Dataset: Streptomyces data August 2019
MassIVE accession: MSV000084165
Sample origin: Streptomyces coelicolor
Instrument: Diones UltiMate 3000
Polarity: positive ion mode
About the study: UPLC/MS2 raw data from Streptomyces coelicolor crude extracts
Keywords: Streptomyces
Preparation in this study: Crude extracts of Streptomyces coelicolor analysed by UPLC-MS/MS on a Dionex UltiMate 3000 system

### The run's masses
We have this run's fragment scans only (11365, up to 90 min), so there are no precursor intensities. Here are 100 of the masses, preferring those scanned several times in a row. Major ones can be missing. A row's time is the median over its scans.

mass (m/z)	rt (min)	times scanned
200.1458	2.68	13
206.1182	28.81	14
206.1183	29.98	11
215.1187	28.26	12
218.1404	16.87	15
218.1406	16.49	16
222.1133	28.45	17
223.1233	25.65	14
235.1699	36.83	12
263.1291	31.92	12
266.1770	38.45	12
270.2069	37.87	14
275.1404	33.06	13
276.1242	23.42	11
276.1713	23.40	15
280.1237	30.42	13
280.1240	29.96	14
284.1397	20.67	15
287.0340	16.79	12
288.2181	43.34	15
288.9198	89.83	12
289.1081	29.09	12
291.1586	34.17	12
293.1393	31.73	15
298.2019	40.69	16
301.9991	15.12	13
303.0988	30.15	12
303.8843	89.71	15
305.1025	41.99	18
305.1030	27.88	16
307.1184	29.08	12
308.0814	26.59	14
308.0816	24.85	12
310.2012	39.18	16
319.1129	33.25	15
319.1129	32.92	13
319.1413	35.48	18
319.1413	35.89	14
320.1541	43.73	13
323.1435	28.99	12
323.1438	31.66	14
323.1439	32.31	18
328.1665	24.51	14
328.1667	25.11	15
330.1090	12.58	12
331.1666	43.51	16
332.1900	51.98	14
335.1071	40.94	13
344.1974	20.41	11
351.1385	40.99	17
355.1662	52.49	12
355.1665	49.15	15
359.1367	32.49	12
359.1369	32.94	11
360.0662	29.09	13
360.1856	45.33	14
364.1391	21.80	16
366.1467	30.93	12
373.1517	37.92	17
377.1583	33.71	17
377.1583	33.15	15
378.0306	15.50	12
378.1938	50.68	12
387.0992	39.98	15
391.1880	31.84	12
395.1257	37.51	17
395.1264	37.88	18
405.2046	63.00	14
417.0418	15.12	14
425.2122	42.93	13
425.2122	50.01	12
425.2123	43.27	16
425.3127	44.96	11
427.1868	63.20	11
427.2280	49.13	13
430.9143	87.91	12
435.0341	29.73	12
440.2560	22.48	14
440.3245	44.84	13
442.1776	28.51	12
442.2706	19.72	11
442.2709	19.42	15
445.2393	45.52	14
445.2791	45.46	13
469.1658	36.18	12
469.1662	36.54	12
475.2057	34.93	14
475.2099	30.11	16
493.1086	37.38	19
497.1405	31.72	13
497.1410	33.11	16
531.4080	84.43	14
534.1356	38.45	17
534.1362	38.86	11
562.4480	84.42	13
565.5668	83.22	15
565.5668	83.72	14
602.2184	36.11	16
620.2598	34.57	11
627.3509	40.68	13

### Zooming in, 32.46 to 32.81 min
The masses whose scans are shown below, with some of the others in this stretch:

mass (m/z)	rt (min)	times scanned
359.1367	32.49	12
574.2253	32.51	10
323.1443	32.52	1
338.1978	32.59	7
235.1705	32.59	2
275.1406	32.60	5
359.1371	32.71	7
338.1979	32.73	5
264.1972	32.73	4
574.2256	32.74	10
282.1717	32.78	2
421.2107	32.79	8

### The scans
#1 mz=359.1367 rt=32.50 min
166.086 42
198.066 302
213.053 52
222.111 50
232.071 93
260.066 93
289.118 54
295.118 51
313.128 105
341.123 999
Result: C17H19N4O5+; most likely C17H18N4O5 as [M+H]+. No structure assigned.
Peak formulas, by exact mass:
- 341.123 C17H17N4O4+ (loss of H2O)
- 313.128 C16H17N4O3+ (loss of CH2O2)
- 295.118 C16H15N4O2+ (loss of CH2O2 + H2O)
- 289.118 C15H17N2O4+ (loss of C2H2N2O)
- 260.066 C12H10N3O4+ (loss of C5H9NO)
- 232.071 C11H10N3O3+ (loss of C6H9NO2)
- 222.111 C12H16NO3+ (loss of C5H3N3O2)
- 198.066 C11H8N3O+ (loss of C6H11NO4)
- 166.086 C9H12NO2+ (loss of C8H7N3O3)

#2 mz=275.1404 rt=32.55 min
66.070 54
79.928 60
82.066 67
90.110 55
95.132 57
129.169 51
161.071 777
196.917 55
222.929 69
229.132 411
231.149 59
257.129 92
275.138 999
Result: C15H19N2O3+; most likely C15H18N2O3 as [M+H]+. No structure assigned.
Peak formulas, by exact mass:
- 275.138 C15H19N2O3+ precursor
- 257.129 C15H17N2O2+ (loss of H2O)
- 231.149 C14H19N2O+ (loss of CO2)
- 229.132 C14H17N2O+ (loss of CH2O2)
- 161.071 C9H9N2O+ (loss of C6H10O2)
- 82.066 C5H8N+ (loss of C10H11NO3)

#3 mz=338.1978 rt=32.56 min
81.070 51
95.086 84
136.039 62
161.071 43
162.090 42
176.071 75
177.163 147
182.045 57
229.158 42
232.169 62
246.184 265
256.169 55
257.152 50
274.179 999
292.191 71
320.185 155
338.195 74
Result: C18H28NO5+; most likely C18H27NO5 as [M+H]+. No structure assigned.
Peak formulas, by exact mass:
- 338.195 C18H28NO5+ precursor
- 320.185 C18H26NO4+ (loss of H2O)
- 292.191 C17H26NO3+ (loss of CH2O2)
- 274.179 C17H24NO2+ (loss of CH2O2 + H2O)
- 257.152 C17H21O2+
- 256.169 C17H22NO+
- 246.184 C16H24NO+ (loss of C2H4O4)
- 232.169 C15H22NO+ (loss of C3H6O4)
- 229.158 C16H21O+ (loss of C2H7NO4)
- 182.045 C8H8NO4+ (loss of C10H20O)
- 177.163 C13H21+ (loss of C5H7NO5)
- 176.071 C10H10NO2+ (loss of C8H18O3)
- 162.090 C10H12NO+ (loss of C8H16O4)
- 136.039 C7H6NO2+
- 95.086 C7H11+
- 81.070 C6H9+

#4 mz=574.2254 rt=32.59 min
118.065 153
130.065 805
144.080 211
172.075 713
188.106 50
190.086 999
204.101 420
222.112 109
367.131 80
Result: Low-mass fragments fit 118.065 C8H8N+. Tentative formulas, best first: C36H32NO6+ 0.22.

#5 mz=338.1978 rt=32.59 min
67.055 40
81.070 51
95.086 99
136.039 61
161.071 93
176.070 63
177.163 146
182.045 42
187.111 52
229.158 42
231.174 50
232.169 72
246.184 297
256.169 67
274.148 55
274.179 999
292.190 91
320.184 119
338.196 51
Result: C18H28NO5+; most likely C18H27NO5 as [M+H]+. No structure assigned.
Peak formulas, by exact mass:
- 338.196 C18H28NO5+ precursor
- 320.184 C18H26NO4+ (loss of H2O)
- 292.190 C17H26NO3+ (loss of CH2O2)
- 274.179 C17H24NO2+ (loss of CH2O2 + H2O)
- 256.169 C17H22NO+
- 246.184 C16H24NO+ (loss of C2H4O4)
- 232.169 C15H22NO+ (loss of C3H6O4)
- 231.174 C16H23O+ (loss of C2H5NO4)
- 229.158 C16H21O+ (loss of C2H7NO4)
- 187.111 C13H15O+ (loss of C5H13NO4)
- 182.045 C8H8NO4+ (loss of C10H20O)
- 177.163 C13H21+ (loss of C5H7NO5)
- 176.070 C10H10NO2+ (loss of C8H18O3)
- 136.039 C7H6NO2+
- 95.086 C7H11+
- 81.070 C6H9+
- 67.055 C5H7+

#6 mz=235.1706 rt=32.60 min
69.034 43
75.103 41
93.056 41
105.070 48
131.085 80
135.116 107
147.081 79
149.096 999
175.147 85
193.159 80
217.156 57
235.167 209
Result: Ion formula C15H23O2+; adduct and structure open.
Peak formulas, by exact mass:
- 235.167 C15H23O2+ precursor
- 193.159 C13H21O+ (loss of C2H2O)
- 175.147 C13H19+ (loss of C2H4O2)
- 149.096 C10H13O+ (loss of C5H10O)
- 147.081 C10H11O+ (loss of C5H12O)
- 135.116 C10H15+ (loss of C5H8O2)
- 131.085 C10H11+ (loss of C5H12O2)
- 105.070 C8H9+ (loss of C7H14O2)
- 69.034 C4H5O+ (loss of C11H18O)

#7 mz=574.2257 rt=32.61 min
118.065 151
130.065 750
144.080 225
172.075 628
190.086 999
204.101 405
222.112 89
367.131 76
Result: Low-mass fragments fit 130.065 C9H8N+, 118.065 C8H8N+. Tentative formulas, best first: C36H32NO6+ 0.21.

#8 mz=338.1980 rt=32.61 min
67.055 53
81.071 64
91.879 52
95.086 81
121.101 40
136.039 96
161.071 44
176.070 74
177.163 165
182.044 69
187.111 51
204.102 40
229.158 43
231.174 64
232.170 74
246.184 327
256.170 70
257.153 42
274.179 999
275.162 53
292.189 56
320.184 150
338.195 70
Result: C18H28NO5+; most likely C18H27NO5 as [M+H]+. No structure assigned.
Peak formulas, by exact mass:
- 338.195 C18H28NO5+ precursor
- 320.184 C18H26NO4+ (loss of H2O)
- 292.189 C17H26NO3+ (loss of CH2O2)
- 275.162 C17H23O3+ (loss of CH5NO2)
- 274.179 C17H24NO2+ (loss of CH2O2 + H2O)
- 257.153 C17H21O2+
- 256.170 C17H22NO+
- 246.184 C16H24NO+ (loss of C2H4O4)
- 232.170 C15H22NO+ (loss of C3H6O4)
- 231.174 C16H23O+ (loss of C2H5NO4)
- 229.158 C16H21O+ (loss of C2H7NO4)
- 204.102 C12H14NO2+ (loss of C6H14O3)
- 187.111 C13H15O+ (loss of C5H13NO4)
- 182.044 C8H8NO4+ (loss of C10H20O)
- 177.163 C13H21+ (loss of C5H7NO5)
- 176.070 C10H10NO2+ (loss of C8H18O3)
- 136.039 C7H6NO2+
- 121.101 C9H13+
- 95.086 C7H11+
- 81.071 C6H9+
- 67.055 C5H7+

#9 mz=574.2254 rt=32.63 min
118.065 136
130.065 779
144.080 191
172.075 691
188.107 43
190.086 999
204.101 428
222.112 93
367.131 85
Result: Low-mass fragments fit 130.065 C9H8N+, 118.065 C8H8N+.

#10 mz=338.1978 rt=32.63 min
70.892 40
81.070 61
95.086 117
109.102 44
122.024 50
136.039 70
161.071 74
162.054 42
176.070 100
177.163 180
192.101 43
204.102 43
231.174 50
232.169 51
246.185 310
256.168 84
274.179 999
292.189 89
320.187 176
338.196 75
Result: C18H28NO5+; most likely C18H27NO5 as [M+H]+. No structure assigned.
Peak formulas, by exact mass:
- 338.196 C18H28NO5+ precursor
- 320.187 C18H26NO4+ (loss of H2O)
- 292.189 C17H26NO3+ (loss of CH2O2)
- 274.179 C17H24NO2+ (loss of CH2O2 + H2O)
- 256.168 C17H22NO+
- 246.185 C16H24NO+ (loss of C2H4O4)
- 232.169 C15H22NO+ (loss of C3H6O4)
- 231.174 C16H23O+ (loss of C2H5NO4)
- 204.102 C12H14NO2+ (loss of C6H14O3)
- 192.101 C11H14NO2+ (loss of C7H14O3)
- 177.163 C13H21+ (loss of C5H7NO5)
- 176.070 C10H10NO2+ (loss of C8H18O3)
- 162.054 C9H8NO2+ (loss of C9H20O3)
- 136.039 C7H6NO2+
- 122.024 C6H4NO2+
- 109.102 C8H13+
- 95.086 C7H11+
- 81.070 C6H9+

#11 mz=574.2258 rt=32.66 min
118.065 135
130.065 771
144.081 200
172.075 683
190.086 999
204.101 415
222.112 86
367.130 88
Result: Low-mass fragments fit 144.081 C10H10N+, 130.065 C9H8N+, 118.065 C8H8N+. Tentative formulas, best first: C36H32NO6+ 0.11.

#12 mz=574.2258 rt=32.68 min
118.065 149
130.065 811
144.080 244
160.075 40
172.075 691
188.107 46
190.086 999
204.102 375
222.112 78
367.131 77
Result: Low-mass fragments fit 130.065 C9H8N+, 118.065 C8H8N+.

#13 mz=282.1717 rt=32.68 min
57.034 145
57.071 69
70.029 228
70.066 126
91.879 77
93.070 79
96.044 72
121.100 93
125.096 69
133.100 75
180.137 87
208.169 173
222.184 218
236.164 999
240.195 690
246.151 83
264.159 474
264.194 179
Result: C15H24NO4+; most likely C15H23NO4 as [M+H]+. No structure assigned.
Chance of each structure for C15H23NO4 [M+H]+:
- Myxofacycline C, CC(C)CCCCC(=O)c1cc(CCCC(=O)O)no1: 0.20
- Cycloheximide, CC1CC(C)C(=O)C(C(O)CC2CC(=O)NC(=O)C2)C1: 0.15
- CCCCCCC1=C(C)C(=O)N(CCCC(=O)O)C1=O: 0.06
- 11-azaartemisinin, CC1CCC2C(C)C(O)=NC3OC4(C)CCC1C32OO4: 0.04
- 11-(2,5-dioxopyrrol-1-yl)undecanoic acid, O=C(O)CCCCCCCCCCN1C(=O)C=CC1=O: 0.03
- not listed: 0.52
Peak formulas, by exact mass:
- 264.159 C15H22NO3+ (loss of H2O)
- 236.164 C14H22NO2+ (loss of CH2O2)
- 208.169 C13H22NO+ (loss of C2H2O3)
- 180.137 C11H18NO+ (loss of C4H6O3)
- 133.100 C10H13+ (loss of C5H11NO4)
- 125.096 C8H13O+ (loss of C7H11NO3)
- 121.100 C9H13+ (loss of C6H11NO4)
- 96.044 C5H6NO+ (loss of C10H18O3)
- 93.070 C7H9+ (loss of C8H15NO4)
- 70.066 C4H8N+
- 70.029 C3H4NO+
- 57.071 C4H9+
- 57.034 C3H5O+

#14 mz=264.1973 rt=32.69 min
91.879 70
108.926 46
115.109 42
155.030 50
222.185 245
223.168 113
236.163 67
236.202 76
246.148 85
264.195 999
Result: Best ion formula, uncertain: C16H26NO2+.
Peak formulas, by exact mass:
- 264.195 C16H26NO2+ precursor
- 236.202 C15H26NO+ (loss of CO)
- 236.163 C14H22NO2+ (loss of C2H4)
- 223.168 C14H23O2+ (loss of C2H3N)
- 222.185 C14H24NO+ (loss of C2H2O)

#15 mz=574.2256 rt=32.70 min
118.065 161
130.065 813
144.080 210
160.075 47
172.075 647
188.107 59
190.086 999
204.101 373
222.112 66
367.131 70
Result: Low-mass fragments fit 130.065 C9H8N+, 118.065 C8H8N+. Tentative formulas, best first: C36H32NO6+ 0.22.

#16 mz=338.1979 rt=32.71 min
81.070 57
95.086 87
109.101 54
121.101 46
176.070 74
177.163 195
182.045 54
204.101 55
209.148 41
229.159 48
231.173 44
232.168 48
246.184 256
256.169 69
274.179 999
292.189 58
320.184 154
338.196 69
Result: C18H28NO5+; most likely C18H27NO5 as [M+H]+. No structure assigned.
Peak formulas, by exact mass:
- 338.196 C18H28NO5+ precursor
- 320.184 C18H26NO4+ (loss of H2O)
- 292.189 C17H26NO3+ (loss of CH2O2)
- 274.179 C17H24NO2+ (loss of CH2O2 + H2O)
- 256.169 C17H22NO+
- 246.184 C16H24NO+ (loss of C2H4O4)
- 232.168 C15H22NO+ (loss of C3H6O4)
- 231.173 C16H23O+ (loss of C2H5NO4)
- 229.159 C16H21O+ (loss of C2H7NO4)
- 204.101 C12H14NO2+ (loss of C6H14O3)
- 182.045 C8H8NO4+ (loss of C10H20O)
- 177.163 C13H21+ (loss of C5H7NO5)
- 176.070 C10H10NO2+ (loss of C8H18O3)
- 121.101 C9H13+
- 109.101 C8H13+
- 95.086 C7H11+
- 81.070 C6H9+

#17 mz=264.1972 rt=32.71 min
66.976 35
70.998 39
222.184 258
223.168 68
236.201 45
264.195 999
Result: C16H26NO2+; most likely C16H25NO2 as [M+H]+. No structure assigned.
Chance of each structure for C16H25NO2 [M+H]+:
- N-(2-octoxyphenyl)acetamide, CCCCCCCCOc1ccccc1NC(C)=O: 0.15
- [2-[heptyl(methyl)amino]phenyl] acetate, CCCCCCCN(C)c1ccccc1OC(C)=O: 0.04
- not listed: 0.81
Peak formulas, by exact mass:
- 264.195 C16H26NO2+ precursor
- 236.201 C15H26NO+ (loss of CO)
- 223.168 C14H23O2+ (loss of C2H3N)
- 222.184 C14H24NO+ (loss of C2H2O)

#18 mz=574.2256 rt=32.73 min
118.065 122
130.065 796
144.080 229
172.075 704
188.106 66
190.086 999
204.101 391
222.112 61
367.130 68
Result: Low-mass fragments fit 130.065 C9H8N+. Tentative formulas, best first: C36H32NO6+ 0.21; C33H36NO6S+ 0.08.

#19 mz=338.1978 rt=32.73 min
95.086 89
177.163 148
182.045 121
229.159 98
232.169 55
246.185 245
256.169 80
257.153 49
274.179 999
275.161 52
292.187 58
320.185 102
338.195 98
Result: C18H28NO5+; most likely C18H27NO5 as [M+H]+. No structure assigned.
Peak formulas, by exact mass:
- 338.195 C18H28NO5+ precursor
- 320.185 C18H26NO4+ (loss of H2O)
- 274.179 C17H24NO2+ (loss of CH2O2 + H2O)
- 257.153 C17H21O2+
- 256.169 C17H22NO+
- 246.185 C16H24NO+ (loss of C2H4O4)
- 232.169 C15H22NO+ (loss of C3H6O4)
- 229.159 C16H21O+ (loss of C2H7NO4)
- 182.045 C8H8NO4+ (loss of C10H20O)
- 177.163 C13H21+ (loss of C5H7NO5)
- 95.086 C7H11+

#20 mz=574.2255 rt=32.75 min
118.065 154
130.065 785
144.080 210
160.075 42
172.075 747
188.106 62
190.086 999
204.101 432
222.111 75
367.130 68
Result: Low-mass fragments fit 130.065 C9H8N+, 118.065 C8H8N+. Tentative formulas, best first: C36H32NO6+ 0.12.

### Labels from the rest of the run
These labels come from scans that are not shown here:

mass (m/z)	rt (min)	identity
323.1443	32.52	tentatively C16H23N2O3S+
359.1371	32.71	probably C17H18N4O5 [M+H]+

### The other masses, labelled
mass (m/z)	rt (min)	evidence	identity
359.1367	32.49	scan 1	probably C17H18N4O5 [M+H]+
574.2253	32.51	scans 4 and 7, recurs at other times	unassigned (perhaps background, or a peak's tail)
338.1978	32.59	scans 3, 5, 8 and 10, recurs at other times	probably C18H27NO5 [M+H]+ (perhaps background, or a peak's tail)
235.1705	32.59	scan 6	C15H23O2+
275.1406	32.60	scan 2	probably C15H18N2O3 [M+H]+
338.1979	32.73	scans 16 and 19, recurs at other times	probably C18H27NO5 [M+H]+ (perhaps background, or a peak's tail)
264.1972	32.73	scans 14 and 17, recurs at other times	probably C16H25NO2 [M+H]+ (perhaps background, or a peak's tail)
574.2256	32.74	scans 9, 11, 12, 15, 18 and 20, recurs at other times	unassigned (perhaps background, or a peak's tail)
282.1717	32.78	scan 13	probably C15H23NO4 [M+H]+
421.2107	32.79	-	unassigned